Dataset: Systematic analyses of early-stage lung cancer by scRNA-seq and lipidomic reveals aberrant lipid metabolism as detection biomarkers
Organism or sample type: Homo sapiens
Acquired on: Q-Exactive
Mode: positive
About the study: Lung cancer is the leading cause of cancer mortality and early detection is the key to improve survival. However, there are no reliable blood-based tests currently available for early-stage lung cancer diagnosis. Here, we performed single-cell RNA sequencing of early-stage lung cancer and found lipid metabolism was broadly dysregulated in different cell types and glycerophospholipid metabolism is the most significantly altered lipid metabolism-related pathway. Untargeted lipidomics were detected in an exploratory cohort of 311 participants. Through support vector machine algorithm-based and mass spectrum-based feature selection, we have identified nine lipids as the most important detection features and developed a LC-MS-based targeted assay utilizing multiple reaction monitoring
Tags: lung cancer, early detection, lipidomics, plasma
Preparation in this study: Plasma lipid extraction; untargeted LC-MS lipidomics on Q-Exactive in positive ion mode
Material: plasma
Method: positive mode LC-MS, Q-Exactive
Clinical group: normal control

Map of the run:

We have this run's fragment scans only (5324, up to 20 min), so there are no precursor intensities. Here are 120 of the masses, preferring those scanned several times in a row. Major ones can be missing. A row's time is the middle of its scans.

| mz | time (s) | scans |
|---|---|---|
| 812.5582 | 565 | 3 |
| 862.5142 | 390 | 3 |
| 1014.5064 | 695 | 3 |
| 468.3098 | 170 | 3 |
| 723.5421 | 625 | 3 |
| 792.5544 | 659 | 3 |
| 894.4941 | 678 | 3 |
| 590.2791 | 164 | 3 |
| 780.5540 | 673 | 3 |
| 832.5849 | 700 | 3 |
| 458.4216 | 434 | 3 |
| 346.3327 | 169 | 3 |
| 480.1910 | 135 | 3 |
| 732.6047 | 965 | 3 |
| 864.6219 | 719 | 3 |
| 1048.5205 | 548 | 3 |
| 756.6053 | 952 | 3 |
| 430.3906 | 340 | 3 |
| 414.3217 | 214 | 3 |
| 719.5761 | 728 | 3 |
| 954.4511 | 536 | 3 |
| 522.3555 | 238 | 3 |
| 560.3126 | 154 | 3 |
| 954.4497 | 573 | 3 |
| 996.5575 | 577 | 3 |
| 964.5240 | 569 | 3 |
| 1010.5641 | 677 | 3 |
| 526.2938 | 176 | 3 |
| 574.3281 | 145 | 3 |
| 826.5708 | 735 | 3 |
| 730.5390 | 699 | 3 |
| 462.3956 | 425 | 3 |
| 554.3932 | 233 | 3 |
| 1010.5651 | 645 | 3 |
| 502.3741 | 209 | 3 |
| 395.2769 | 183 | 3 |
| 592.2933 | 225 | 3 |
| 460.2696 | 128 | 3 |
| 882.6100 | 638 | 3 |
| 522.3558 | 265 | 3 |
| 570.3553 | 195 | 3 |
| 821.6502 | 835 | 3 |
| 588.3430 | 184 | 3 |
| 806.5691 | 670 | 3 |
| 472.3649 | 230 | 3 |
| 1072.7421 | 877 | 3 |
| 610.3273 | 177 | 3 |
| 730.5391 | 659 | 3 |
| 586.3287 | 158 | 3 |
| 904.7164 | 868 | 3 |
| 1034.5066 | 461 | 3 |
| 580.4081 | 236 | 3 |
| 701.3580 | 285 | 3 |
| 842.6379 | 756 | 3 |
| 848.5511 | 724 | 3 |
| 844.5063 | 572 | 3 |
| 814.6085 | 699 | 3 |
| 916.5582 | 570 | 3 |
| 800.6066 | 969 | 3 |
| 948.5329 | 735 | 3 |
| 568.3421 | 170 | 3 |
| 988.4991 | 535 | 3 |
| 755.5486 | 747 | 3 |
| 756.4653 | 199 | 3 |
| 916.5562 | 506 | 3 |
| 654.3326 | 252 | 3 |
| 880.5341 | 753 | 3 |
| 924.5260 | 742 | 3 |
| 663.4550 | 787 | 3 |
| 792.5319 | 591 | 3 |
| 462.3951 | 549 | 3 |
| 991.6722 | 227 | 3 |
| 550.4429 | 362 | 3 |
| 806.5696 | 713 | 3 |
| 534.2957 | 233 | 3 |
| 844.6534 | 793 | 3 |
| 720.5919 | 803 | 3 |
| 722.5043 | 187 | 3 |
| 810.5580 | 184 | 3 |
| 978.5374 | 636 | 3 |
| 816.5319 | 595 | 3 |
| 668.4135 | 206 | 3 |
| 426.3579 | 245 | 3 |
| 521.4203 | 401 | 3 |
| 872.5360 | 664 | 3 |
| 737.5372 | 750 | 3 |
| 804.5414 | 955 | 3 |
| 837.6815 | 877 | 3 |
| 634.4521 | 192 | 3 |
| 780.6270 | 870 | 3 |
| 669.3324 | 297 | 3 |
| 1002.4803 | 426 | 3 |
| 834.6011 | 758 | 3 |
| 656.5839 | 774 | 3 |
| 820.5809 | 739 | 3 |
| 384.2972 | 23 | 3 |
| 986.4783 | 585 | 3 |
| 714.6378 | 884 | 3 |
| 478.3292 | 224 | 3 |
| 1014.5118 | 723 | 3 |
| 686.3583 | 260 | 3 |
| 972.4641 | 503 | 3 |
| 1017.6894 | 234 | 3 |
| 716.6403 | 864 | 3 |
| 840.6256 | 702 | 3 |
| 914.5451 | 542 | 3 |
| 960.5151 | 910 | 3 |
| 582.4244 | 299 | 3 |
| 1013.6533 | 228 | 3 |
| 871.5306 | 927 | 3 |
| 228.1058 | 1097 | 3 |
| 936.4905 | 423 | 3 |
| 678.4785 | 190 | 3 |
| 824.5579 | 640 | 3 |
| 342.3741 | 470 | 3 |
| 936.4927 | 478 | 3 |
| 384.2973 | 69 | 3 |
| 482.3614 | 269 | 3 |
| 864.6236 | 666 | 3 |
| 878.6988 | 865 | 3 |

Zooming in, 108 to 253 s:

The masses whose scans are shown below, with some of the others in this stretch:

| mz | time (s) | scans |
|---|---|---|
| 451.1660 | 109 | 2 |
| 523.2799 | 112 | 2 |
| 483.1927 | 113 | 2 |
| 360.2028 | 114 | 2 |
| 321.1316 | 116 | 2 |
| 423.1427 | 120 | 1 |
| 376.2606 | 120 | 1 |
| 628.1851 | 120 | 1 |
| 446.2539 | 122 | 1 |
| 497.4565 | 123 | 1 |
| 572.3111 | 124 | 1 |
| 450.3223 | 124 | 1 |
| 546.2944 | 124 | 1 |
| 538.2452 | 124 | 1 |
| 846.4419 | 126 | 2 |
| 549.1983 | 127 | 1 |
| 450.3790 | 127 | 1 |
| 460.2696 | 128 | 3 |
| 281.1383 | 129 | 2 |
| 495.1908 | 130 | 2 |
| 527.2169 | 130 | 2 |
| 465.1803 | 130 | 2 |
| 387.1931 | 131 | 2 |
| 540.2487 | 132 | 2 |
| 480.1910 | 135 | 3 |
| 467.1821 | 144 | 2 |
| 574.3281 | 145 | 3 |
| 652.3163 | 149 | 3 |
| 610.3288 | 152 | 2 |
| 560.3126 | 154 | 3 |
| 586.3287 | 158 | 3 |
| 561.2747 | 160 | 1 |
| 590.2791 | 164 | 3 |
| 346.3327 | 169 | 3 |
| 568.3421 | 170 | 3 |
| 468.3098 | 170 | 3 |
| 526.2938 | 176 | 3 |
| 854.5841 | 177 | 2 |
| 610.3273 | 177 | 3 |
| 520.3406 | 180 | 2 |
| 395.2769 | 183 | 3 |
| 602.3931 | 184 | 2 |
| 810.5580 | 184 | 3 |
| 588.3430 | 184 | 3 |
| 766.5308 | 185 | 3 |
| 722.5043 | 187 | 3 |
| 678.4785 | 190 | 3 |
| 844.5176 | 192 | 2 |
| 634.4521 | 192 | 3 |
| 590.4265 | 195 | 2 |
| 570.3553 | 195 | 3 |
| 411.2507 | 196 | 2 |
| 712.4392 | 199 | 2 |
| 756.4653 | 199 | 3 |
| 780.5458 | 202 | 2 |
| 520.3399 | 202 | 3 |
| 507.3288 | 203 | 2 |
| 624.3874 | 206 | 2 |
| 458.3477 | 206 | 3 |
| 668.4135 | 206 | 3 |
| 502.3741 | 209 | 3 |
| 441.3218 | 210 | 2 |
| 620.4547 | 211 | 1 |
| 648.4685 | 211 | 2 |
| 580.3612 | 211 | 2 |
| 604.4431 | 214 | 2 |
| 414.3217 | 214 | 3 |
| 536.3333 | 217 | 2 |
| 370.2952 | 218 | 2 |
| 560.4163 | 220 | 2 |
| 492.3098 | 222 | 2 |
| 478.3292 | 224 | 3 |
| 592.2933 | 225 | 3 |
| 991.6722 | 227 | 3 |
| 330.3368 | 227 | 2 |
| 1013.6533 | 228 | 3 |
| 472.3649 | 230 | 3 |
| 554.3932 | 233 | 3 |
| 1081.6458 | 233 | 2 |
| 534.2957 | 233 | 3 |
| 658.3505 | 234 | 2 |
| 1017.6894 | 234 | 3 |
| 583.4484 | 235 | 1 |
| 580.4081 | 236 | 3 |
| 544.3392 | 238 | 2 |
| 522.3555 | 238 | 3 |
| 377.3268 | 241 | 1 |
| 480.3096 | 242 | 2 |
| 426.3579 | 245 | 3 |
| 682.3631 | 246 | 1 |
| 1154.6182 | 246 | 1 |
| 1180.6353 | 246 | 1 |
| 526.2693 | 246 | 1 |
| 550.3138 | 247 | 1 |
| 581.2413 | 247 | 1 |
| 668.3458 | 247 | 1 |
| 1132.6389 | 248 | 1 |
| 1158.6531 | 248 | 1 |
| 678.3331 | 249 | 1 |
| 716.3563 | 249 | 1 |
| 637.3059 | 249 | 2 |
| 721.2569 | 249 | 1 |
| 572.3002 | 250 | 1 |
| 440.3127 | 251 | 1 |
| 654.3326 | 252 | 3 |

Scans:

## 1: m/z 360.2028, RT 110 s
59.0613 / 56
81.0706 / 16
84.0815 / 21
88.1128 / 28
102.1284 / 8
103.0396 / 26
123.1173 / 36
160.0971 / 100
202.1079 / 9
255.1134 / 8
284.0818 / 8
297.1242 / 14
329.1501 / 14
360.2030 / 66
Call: Tentative composition C17H30NO7+. This spectrum alone may not be enough to confirm it. Confidence 0.68.
Peak assignments:
81.0706 C6H9+
103.0396 C4H7O3+
123.1173 C9H15+
160.0971 C7H14NO3+
202.1079 C9H16NO4+ loss of C8H14O3
360.2030 C17H30NO7+ (precursor)

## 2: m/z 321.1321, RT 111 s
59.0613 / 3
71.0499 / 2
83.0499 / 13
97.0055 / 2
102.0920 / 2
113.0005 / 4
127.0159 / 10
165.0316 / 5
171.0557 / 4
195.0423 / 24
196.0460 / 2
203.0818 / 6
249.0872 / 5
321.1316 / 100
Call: Tentative composition C15H22NaO6+. This ion alone may not settle the call.

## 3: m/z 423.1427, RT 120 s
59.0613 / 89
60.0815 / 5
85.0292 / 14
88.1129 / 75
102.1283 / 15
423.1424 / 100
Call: Tentative composition C22H24NaO7+. This ion alone may not settle the call. Much of the strong signal is not assigned to this ion.

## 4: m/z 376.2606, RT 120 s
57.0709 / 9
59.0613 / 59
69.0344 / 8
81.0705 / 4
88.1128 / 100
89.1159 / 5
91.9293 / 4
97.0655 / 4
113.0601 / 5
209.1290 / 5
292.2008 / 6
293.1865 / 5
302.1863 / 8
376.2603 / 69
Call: Tentative composition C21H34N3O3+. This scan alone may not settle the call. Confidence 0.73.
Possible structures for C21H33N3O3 [M+H]+ (probability):
0.26 CC(C)(C)C(=O)Nc1cc(NC(=O)C(C)(C)C)cc(NC(=O)C(C)(C)C)c1
0.05 CC(C)(C)C(=O)c1c(N)c(C(=O)C(C)(C)C)c(N)c(C(=O)C(C)(C)C)c1N
0.04 CC(C)(C)C(=O)Nc1cccc(NC(=O)C(C)(C)C)c1NC(=O)C(C)(C)C
0.65 something else
Peak assignments:
57.0709 C4H9+
59.0613 C2H7N2+
69.0344 C4H5O+
81.0705 C6H9+
88.1128 C5H14N+
97.0655 C6H9O+
113.0601 C6H9O2+
209.1290 C11H17N2O2+ loss of C10H17NO
293.1865 C16H25N2O3+ loss of C5H9N
302.1863 C17H24N3O2+ loss of C4H10O
376.2603 C21H34N3O3+ (precursor)

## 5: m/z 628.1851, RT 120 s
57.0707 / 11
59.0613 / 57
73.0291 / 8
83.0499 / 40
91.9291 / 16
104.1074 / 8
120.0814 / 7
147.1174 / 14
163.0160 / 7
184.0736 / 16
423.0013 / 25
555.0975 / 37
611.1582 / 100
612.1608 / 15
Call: Fragments with one fitting formula: 147.1174 C11H15+, 120.0814 C8H10N+, 104.1074 C5H14NO+, 73.0291 C3H5O2+, 59.0613 C2H7N2+, 57.0707 C4H9+.

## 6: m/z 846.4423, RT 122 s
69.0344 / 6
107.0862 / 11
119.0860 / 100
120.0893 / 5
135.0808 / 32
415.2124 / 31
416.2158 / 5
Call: Fragments with one fitting formula: 119.0860 C9H11+, 107.0862 C8H11+.

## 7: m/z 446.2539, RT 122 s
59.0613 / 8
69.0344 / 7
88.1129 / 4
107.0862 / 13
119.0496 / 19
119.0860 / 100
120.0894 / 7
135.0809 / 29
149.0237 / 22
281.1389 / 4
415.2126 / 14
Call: Ion C25H36NO6+, likely [M+NH4]+ of C25H32O6; structure open. This scan alone may not settle the call. Confidence 0.81.
Possible structures for C25H32O6 [M+NH4]+ (probability):
0.11 Cc1ccc(C2OC(C(O)CO)C3OC(c4ccc(C)c(C)c4)OC(C)C3O2)cc1C
0.07 Cc1ccc(C2OC3COC(c4ccc(C(C)C)cc4)OC3C(C(O)CO)O2)cc1C
0.04 Cc1ccc(C2OCC3OC(c4ccc(C(C)C)cc4)OC(C(O)CO)C3O2)cc1C
0.78 something else
Peak assignments:
69.0344 C4H5O+
107.0862 C8H11+
119.0496 C8H7O+
119.0860 C9H11+
135.0809 C9H11O+
149.0237 C8H5O3+
281.1389 C15H21O5+ loss of C10H15NO
415.2126 C24H31O6+ loss of CH5N

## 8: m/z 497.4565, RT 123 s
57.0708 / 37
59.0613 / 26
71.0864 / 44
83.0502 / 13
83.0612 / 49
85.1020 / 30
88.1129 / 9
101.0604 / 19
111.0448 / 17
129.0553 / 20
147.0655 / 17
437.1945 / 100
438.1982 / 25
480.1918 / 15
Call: Tentative composition C31H61O4+. Much of the strong signal is not assigned to this ion.

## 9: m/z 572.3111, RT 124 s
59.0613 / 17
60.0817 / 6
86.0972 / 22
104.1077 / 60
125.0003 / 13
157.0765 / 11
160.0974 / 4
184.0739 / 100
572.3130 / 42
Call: Fragments with one fitting formula: 104.1077 C5H14NO+, 86.0972 C5H12N+, 60.0817 C3H10N+, 59.0613 C2H7N2+.

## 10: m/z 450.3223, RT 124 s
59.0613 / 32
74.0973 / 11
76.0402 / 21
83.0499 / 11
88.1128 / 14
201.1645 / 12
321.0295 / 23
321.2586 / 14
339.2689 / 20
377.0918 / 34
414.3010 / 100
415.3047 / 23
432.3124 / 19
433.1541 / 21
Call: Likely Glycoursodeoxycholic acid, CC(CCC(=O)NCC(=O)O)C1CCC2C3C(O)CC4CC(O)CCC4(C)C3CCC12C or a close isomer (C26H43NO5, [M+H]+). Confidence 0.76.
Possible structures for C26H43NO5 [M+H]+ (probability):
0.08 Glycoursodeoxycholic acid, CC(CCC(=O)NCC(=O)O)C1CCC2C3C(O)CC4CC(O)CCC4(C)C3CCC12C
0.06 glycodeoxycholic acid, CC(CCC(=O)NCC(=O)O)C1CCC2C3CCC4CC(O)CCC4(C)C3CC(O)C12C
0.05 Glycohyodeoxycholic acid, CC(CCC(=O)NCC(=O)O)C1CCC2C3CC(O)C4CC(O)CCC4(C)C3CCC12C
0.81 something else
Peak assignments:
74.0973 C4H12N+
76.0402 C2H6NO2+
83.0499 C5H7O+
88.1128 C5H14N+
201.1645 C15H21+
321.2586 C24H33+
339.2689 C24H35O+
414.3010 C26H40NO3+ loss of 2 H2O
432.3124 C26H42NO4+ loss of H2O

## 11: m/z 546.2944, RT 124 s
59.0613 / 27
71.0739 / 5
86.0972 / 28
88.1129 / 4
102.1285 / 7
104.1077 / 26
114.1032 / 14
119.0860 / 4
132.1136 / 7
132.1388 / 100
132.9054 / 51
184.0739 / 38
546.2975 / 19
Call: Fragments with one fitting formula: 132.1388 C7H18NO+, 132.1136 C5H14N3O+, 104.1077 C5H14NO+, 102.1285 C6H16N+, 86.0972 C5H12N+, 59.0613 C2H7N2+.

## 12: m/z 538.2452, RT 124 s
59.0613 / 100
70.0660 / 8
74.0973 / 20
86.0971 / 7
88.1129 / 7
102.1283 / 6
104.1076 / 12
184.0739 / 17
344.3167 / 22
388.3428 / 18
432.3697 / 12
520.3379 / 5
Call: Fragments with one fitting formula: 104.1076 C5H14NO+, 102.1283 C6H16N+, 88.1129 C5H14N+, 86.0971 C5H12N+, 74.0973 C4H12N+, 70.0660 C4H8N+, 59.0613 C2H7N2+.

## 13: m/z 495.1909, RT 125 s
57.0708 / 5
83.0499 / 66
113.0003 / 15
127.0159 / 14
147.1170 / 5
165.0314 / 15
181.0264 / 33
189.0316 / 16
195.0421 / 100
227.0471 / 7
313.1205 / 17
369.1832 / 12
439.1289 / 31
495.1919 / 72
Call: Precursor loses C4H8 to 439.1289. Tentative formulas, best first: C21H37O9P2+ 0.22.

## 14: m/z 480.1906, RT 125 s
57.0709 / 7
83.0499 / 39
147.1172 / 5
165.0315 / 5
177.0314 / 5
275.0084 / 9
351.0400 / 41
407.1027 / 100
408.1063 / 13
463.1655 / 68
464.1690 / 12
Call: Tentative composition C20H36NO8P2+. Confidence 0.64.
Possible structures for C20H32O8P2 [M+NH4]+ (probability):
0.12 COP1(=O)OCC2(CO1)COP(=O)(Oc1ccc(C(C)(C)C)cc1C(C)(C)C)OC2 (in silico)
0.88 something else
Peak assignments:
57.0709 C4H9+
83.0499 C5H7O+
147.1172 C11H15+
165.0315 C5H10O4P+
177.0314 C6H10O4P+
275.0084 C6H13O8P2+
351.0400 C12H17O8P2+ loss of C8H19N
407.1027 C16H25O8P2+ loss of C4H11N
463.1655 C20H33O8P2+ loss of NH3

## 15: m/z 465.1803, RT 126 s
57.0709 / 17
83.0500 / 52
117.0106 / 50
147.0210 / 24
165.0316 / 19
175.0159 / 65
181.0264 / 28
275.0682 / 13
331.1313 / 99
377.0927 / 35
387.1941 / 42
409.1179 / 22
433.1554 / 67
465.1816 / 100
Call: Tentative composition C20H35O8P2+. This ion alone may not settle the call. Confidence 0.55.
Peak assignments:
57.0709 C4H9+
83.0500 C5H7O+
147.0210 C5H8O3P+
165.0316 C5H10O4P+
175.0159 C6H8O4P+
181.0264 C5H10O5P+
377.0927 C15H23O7P2+ loss of C5H12O
409.1179 C16H27O8P2+ loss of C4H8
433.1554 C19H31O7P2+ loss of CH4O
465.1816 C20H35O8P2+ (precursor)

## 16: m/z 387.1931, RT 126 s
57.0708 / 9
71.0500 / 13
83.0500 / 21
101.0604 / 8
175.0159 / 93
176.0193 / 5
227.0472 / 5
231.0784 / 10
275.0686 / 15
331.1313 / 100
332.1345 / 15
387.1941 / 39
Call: Tentative composition C21H27N2O5+. Confidence 0.75.
Peak assignments:
57.0708 C4H9+
71.0500 C4H7O+
83.0500 C5H7O+
101.0604 C5H9O2+
227.0472 C12H7N2O3+ loss of C9H20O2
231.0784 C12H11N2O3+ loss of C9H16O2
275.0686 C13H11N2O5+ loss of C8H16
331.1313 C17H19N2O5+ loss of C4H8
387.1941 C21H27N2O5+ (precursor)

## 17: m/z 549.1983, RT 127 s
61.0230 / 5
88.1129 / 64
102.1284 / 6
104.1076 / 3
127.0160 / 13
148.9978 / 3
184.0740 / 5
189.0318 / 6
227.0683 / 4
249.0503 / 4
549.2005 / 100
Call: Tentative composition C22H40NaO10P2+. This ion alone may not settle the call.

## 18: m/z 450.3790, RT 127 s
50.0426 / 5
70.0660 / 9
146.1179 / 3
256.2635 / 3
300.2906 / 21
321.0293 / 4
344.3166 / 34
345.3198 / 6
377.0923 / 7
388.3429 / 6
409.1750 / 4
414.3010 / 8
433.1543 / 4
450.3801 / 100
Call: Tentatively CCCCCCCCCCCCN(CCOCCOCCO)CCOCCOCCO or a related isomer (C24H51NO6, [M+H]+). Confidence 0.50.
Possible structures for C24H51NO6 [M+H]+ (probability):
0.28 CCCCCCCCCCCCN(CCOCCOCCO)CCOCCOCCO
0.06 CCCCCCCCCCCCN(CCOCCO)CCOCCOCCOCCO (in silico)
0.66 something else
Peak assignments:
70.0660 C4H8N+
146.1179 C7H16NO2+
256.2635 C16H34NO+ loss of C8H18O5
300.2906 C18H38NO2+ loss of C6H14O4
344.3166 C20H42NO3+ loss of C4H10O3
388.3429 C22H46NO4+ loss of C2H6O2
450.3801 C24H52NO6+ (precursor)

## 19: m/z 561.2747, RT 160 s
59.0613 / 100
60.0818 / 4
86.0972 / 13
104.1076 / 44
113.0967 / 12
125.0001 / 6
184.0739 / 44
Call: Fragments with one fitting formula: 104.1076 C5H14NO+, 86.0972 C5H12N+, 59.0613 C2H7N2+.

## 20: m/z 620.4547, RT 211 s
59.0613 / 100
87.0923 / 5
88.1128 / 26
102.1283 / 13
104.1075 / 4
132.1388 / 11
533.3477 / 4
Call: Fragments with one fitting formula: 132.1388 C7H18NO+, 102.1283 C6H16N+, 88.1128 C5H14N+, 59.0613 C2H7N2+.

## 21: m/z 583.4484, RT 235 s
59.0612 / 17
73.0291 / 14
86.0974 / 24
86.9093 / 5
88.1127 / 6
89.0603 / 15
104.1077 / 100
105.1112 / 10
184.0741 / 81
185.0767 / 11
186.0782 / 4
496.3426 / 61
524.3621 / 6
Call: Fragments with one fitting formula: 104.1077 C5H14NO+, 89.0603 C4H9O2+, 88.1127 C5H14N+, 86.0974 C5H12N+, 73.0291 C3H5O2+, 59.0612 C2H7N2+. Tentative formulas, best first: C36H59N2O4+ 0.11.

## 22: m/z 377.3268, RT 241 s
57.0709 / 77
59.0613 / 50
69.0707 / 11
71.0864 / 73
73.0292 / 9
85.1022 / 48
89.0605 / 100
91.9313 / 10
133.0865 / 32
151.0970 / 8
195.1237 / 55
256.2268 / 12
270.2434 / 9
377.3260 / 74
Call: Ion C21H45O5+, likely [M+H]+ of C21H44O5; structure open. Confidence 0.72.
Possible structures for C21H44O5 [M+H]+ (probability):
0.44 2-[2-[2-(2-tridecoxyethoxy)ethoxy]ethoxy]ethanol, CCCCCCCCCCCCCOCCOCCOCCOCCO
0.56 something else
Peak assignments:
57.0709 C4H9+
69.0707 C5H9+
71.0864 C5H11+
73.0292 C3H5O2+
85.1022 C6H13+
151.0970 C6H15O4+
195.1237 C8H19O5+ loss of C13H26
377.3260 C21H45O5+ (precursor)

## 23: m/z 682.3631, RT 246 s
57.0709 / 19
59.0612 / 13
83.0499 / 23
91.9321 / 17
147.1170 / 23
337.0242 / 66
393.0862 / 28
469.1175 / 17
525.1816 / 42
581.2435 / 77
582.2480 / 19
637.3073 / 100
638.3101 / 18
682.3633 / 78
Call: Precursor loses C2H7N to 637.3073. Fragments with one fitting formula: 59.0612 C2H7N2+, 57.0709 C4H9+.

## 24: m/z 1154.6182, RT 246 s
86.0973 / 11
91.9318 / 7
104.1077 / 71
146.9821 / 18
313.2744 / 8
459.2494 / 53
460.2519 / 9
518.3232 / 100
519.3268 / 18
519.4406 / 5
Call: Fragments with one fitting formula: 104.1077 C5H14NO+, 86.0973 C5H12N+.

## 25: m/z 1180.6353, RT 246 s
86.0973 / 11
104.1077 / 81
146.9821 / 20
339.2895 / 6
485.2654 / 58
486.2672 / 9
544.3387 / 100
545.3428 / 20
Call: Fragments with one fitting formula: 104.1077 C5H14NO+, 86.0973 C5H12N+.

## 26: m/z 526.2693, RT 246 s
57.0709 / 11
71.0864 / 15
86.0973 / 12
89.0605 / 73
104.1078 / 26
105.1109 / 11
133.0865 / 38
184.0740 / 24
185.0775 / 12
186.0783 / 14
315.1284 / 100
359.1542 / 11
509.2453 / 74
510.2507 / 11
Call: Precursor loses NH3 to 509.2453. Fragments with one fitting formula: 104.1078 C5H14NO+, 89.0605 C4H9O2+, 86.0973 C5H12N+, 71.0864 C5H11+, 57.0709 C4H9+.

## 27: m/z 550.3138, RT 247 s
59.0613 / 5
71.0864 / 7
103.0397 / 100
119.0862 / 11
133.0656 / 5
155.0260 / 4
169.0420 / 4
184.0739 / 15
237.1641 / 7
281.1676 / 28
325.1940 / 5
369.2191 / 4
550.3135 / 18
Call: Tentative composition C27H49ClNO8+. Confidence 0.61.
Possible structures for C27H45ClO8 [M+NH4]+ (probability):
0.18 CCCCCCCCCc1ccc(OCCOCCOCCOCCOCCOCC(=O)O)c(Cl)c1 (in silico)
0.82 something else
Peak assignments:
71.0864 C5H11+
103.0397 C4H7O3+
119.0862 C9H11+
133.0656 C9H9O+
155.0260 C8H8ClO+
169.0420 C9H10ClO+
281.1676 C17H26ClO+
325.1940 C19H30ClO2+
369.2191 C21H34ClO3+ loss of C6H15NO5
550.3135 C27H49ClNO8+ (precursor)

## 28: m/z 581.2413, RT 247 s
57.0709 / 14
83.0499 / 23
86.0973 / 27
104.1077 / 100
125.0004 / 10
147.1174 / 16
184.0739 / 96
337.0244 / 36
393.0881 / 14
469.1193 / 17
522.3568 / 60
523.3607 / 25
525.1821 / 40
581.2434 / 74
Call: Precursor loses C4H8 to 525.1821. Fragments with one fitting formula: 147.1174 C11H15+, 104.1077 C5H14NO+, 86.0973 C5H12N+, 57.0709 C4H9+.

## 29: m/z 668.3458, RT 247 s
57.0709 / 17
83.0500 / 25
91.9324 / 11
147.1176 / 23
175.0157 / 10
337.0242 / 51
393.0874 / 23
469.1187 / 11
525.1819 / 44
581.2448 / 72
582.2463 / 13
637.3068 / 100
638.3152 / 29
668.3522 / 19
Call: Precursor loses CH5N to 637.3068. Fragments with one fitting formula: 147.1176 C11H15+, 57.0709 C4H9+.

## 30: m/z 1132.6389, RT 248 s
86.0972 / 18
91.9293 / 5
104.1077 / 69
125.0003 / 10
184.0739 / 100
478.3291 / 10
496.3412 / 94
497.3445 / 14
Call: Fragments with one fitting formula: 104.1077 C5H14NO+, 86.0972 C5H12N+.

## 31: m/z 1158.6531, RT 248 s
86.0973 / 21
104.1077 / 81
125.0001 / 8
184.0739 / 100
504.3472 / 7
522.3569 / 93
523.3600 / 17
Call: Fragments with one fitting formula: 104.1077 C5H14NO+, 86.0973 C5H12N+.

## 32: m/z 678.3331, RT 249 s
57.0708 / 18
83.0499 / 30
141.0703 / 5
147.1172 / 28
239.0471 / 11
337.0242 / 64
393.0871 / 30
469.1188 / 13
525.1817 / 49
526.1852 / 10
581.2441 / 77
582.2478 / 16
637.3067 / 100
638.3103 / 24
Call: Tentative composition C35H54NO8P2+. This ion alone may not settle the call. Confidence 0.74.
Peak assignments:
57.0708 C4H9+
83.0499 C5H7O+
141.0703 C11H9+
147.1172 C11H15+
393.0871 C15H23O8P2+
469.1188 C21H27O8P2+
525.1817 C25H35O8P2+ loss of C10H19N
581.2441 C29H43O8P2+ loss of C6H11N
637.3067 C33H51O8P2+ loss of C2H3N

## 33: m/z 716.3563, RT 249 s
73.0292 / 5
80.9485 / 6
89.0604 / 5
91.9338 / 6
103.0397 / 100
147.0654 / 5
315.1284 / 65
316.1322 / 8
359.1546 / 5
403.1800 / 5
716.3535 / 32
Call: Fragments with one fitting formula: 103.0397 C4H7O3+, 89.0604 C4H9O2+.

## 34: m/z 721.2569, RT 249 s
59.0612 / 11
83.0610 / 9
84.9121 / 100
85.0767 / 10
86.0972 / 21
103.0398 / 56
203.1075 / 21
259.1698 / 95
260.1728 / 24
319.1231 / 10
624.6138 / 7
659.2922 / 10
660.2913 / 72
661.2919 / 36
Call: Fragments with one fitting formula: 103.0398 C4H7O3+, 86.0972 C5H12N+, 85.0767 C4H9N2+, 83.0610 C4H7N2+, 59.0612 C2H7N2+.

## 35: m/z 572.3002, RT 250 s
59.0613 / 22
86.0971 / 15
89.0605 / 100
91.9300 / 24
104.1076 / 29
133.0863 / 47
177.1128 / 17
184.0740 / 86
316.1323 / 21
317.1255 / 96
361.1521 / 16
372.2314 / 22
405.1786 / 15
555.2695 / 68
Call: Tentative composition C28H47NO9P+. This spectrum alone may not be enough to confirm it. Confidence 0.50.
Peak assignments:
86.0971 C5H12N+
89.0605 C4H9O2+
104.1076 C5H14NO+
133.0863 C6H13O3+
177.1128 C8H17O4+
316.1323 C14H23NO5P+
372.2314 C19H35NO4P+

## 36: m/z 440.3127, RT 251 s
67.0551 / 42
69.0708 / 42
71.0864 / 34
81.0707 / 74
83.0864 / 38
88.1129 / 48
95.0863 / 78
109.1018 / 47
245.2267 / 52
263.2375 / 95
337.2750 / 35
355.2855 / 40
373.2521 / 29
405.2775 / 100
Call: Precursor loses H2O + NH3 to 405.2775. Fragments with one fitting formula: 109.1018 C8H13+, 95.0863 C7H11+, 88.1129 C5H14N+, 83.0864 C6H11+, 81.0707 C6H9+, 71.0864 C5H11+, 69.0708 C5H9+, 67.0551 C5H7+. Tentative formulas, best first: C23H42N3O5+ 0.25; C21H47NO6P+ 0.18.

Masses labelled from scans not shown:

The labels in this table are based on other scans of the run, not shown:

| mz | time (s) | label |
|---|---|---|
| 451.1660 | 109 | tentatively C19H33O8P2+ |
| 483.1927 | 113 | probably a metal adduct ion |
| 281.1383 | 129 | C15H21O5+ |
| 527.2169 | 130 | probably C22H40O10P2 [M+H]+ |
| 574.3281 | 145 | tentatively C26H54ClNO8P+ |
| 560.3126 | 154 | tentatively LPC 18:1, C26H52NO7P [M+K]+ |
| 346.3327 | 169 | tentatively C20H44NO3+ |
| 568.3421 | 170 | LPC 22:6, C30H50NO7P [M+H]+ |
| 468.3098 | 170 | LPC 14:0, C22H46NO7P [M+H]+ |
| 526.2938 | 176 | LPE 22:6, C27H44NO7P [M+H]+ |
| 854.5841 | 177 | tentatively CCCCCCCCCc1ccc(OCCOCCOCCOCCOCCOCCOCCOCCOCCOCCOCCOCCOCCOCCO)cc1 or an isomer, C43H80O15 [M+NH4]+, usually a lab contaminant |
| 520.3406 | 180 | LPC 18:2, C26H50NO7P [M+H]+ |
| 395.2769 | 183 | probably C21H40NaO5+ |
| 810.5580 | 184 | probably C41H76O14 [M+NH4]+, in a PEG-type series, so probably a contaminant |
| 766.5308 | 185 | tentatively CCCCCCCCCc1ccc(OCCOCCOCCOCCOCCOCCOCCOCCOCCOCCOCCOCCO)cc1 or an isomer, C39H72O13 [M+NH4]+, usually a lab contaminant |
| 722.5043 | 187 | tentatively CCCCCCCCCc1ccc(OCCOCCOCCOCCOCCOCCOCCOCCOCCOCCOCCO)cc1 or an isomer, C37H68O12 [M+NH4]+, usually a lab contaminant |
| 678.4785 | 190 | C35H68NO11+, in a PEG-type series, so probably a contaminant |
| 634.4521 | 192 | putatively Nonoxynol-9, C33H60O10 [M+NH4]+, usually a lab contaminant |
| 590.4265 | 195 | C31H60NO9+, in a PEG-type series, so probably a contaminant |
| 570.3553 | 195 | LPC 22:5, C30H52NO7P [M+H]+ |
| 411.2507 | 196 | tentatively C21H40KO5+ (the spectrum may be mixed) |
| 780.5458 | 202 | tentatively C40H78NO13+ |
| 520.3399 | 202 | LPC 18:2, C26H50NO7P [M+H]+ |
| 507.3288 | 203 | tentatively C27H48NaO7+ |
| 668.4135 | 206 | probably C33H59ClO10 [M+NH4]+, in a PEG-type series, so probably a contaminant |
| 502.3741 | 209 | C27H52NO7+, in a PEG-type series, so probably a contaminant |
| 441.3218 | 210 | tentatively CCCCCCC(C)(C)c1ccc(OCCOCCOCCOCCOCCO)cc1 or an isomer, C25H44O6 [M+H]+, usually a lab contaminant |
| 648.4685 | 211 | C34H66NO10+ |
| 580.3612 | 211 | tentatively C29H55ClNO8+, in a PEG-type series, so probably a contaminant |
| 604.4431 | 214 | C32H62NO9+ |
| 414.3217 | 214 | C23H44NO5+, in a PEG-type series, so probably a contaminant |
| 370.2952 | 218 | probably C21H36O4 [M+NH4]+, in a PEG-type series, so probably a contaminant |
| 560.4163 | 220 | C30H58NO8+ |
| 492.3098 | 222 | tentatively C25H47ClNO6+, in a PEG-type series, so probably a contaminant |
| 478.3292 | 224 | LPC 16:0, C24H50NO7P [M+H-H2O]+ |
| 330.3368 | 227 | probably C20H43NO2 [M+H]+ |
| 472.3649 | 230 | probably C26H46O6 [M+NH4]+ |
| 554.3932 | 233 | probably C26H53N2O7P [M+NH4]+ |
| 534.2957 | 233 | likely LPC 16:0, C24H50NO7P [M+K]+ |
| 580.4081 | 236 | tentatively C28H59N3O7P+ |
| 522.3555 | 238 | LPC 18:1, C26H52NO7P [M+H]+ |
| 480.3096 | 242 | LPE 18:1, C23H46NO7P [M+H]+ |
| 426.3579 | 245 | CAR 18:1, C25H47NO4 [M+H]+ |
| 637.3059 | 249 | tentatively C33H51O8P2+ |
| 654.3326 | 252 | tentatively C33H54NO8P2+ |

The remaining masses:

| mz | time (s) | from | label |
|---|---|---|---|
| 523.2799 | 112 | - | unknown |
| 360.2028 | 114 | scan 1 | tentatively C17H30NO7+ |
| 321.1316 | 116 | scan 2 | tentatively C15H22NaO6+ |
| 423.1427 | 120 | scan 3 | tentatively C22H24NaO7+ (the spectrum may be mixed) |
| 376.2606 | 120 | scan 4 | tentatively C21H34N3O3+ |
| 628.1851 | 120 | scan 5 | unknown |
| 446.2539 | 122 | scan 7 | probably C25H32O6 [M+NH4]+ |
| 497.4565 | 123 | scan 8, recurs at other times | tentatively C31H61O4+ (the spectrum may be mixed) (perhaps background, or a peak's tail) |
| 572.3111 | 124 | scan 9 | unknown |
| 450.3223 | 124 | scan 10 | likely Glycoursodeoxycholic acid or an isomer, C26H43NO5 [M+H]+ |
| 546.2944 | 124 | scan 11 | unknown |
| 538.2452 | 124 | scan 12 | unknown |
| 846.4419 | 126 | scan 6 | unknown |
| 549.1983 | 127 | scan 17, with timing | probably [M+Na]+ of the molecule that gives 527.2169 (C22H40O10P2) |
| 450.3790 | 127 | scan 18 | tentatively CCCCCCCCCCCCN(CCOCCOCCO)CCOCCOCCO or an isomer, C24H51NO6 [M+H]+, usually a lab contaminant |
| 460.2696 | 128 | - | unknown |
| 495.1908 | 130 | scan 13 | unknown |
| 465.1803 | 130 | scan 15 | tentatively C20H35O8P2+ |
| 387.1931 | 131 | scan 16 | tentatively C21H27N2O5+ |
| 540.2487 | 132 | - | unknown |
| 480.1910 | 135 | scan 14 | tentatively C20H36NO8P2+ |
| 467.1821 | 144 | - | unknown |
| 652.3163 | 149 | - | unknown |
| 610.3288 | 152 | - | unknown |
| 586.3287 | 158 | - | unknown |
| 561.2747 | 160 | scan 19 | unknown |
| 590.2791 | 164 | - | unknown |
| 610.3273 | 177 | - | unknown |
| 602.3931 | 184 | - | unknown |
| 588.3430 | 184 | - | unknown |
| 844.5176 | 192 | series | likely a PEG-type polymer or detergent, one of a series with steps of C2H4O |
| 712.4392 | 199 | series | likely a PEG-type polymer or detergent, one of a series with steps of C2H4O |
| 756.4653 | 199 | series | likely a PEG-type polymer or detergent, one of a series with steps of C2H4O |
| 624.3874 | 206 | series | likely a PEG-type polymer or detergent, one of a series with steps of C2H4O |
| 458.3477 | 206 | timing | probably [M+NH4]+ of the molecule that gives 441.3218 (tentatively CCCCCCC(C)(C)c1ccc(OCCOCCOCCOCCOCCO)cc1 or an isomer), usually a lab contaminant |
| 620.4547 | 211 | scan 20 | unknown |
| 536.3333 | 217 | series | likely a PEG-type polymer or detergent, one of a series with steps of C2H4O |
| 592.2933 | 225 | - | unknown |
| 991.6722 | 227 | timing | probably [2M+H]+ of the molecule that gives 478.3292 (LPC 16:0) |
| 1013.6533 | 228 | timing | probably [2M+Na]+ of the molecule that gives 478.3292 (LPC 16:0) |
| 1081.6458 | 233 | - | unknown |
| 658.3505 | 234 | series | likely a PEG-type polymer or detergent, one of a series with steps of C2H4O |
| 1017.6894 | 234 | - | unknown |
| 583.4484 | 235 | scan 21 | unknown |
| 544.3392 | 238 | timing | probably [M+Na]+ of the molecule that gives 522.3555 (LPC 18:1) |
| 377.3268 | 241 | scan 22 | probably C21H44O5 [M+H]+ |
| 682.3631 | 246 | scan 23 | unknown |
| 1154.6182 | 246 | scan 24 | unknown |
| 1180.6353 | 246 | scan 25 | unknown |
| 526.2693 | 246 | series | likely a PEG-type polymer or detergent, one of a series with steps of C2H4O |
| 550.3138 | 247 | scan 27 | tentatively C27H49ClNO8+ |
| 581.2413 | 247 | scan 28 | unknown |
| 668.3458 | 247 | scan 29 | unknown |
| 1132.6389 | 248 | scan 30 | unknown |
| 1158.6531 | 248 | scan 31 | unknown |
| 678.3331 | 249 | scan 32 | tentatively C35H54NO8P2+ |
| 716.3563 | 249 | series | likely a PEG-type polymer or detergent, one of a series with steps of C2H4O |
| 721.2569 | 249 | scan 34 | unknown |
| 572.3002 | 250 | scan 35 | tentatively C28H47NO9P+ |
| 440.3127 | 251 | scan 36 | unknown |

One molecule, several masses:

- At 130 s, 2 masses probably come from one molecule, C22H40O10P2: 527.2169 [M+H]+ and 549.1983 [M+Na]+.
- At 210 s, 2 masses probably come from one molecule, tentatively CCCCCCC(C)(C)c1ccc(OCCOCCOCCOCCOCCO)cc1 or an isomer (C25H44O6), usually a lab contaminant: 441.3218 [M+H]+ and 458.3477 [M+NH4]+.
- At 224 s, 3 masses probably come from one molecule, LPC 16:0 (C24H50NO7P): 478.3292 [M+H-H2O]+, 991.6722 [2M+H]+ and 1013.6533 [2M+Na]+.
- At 238 s, 2 masses probably come from one molecule, LPC 18:1 (C26H52NO7P): 522.3555 [M+H]+ and 544.3392 [M+Na]+.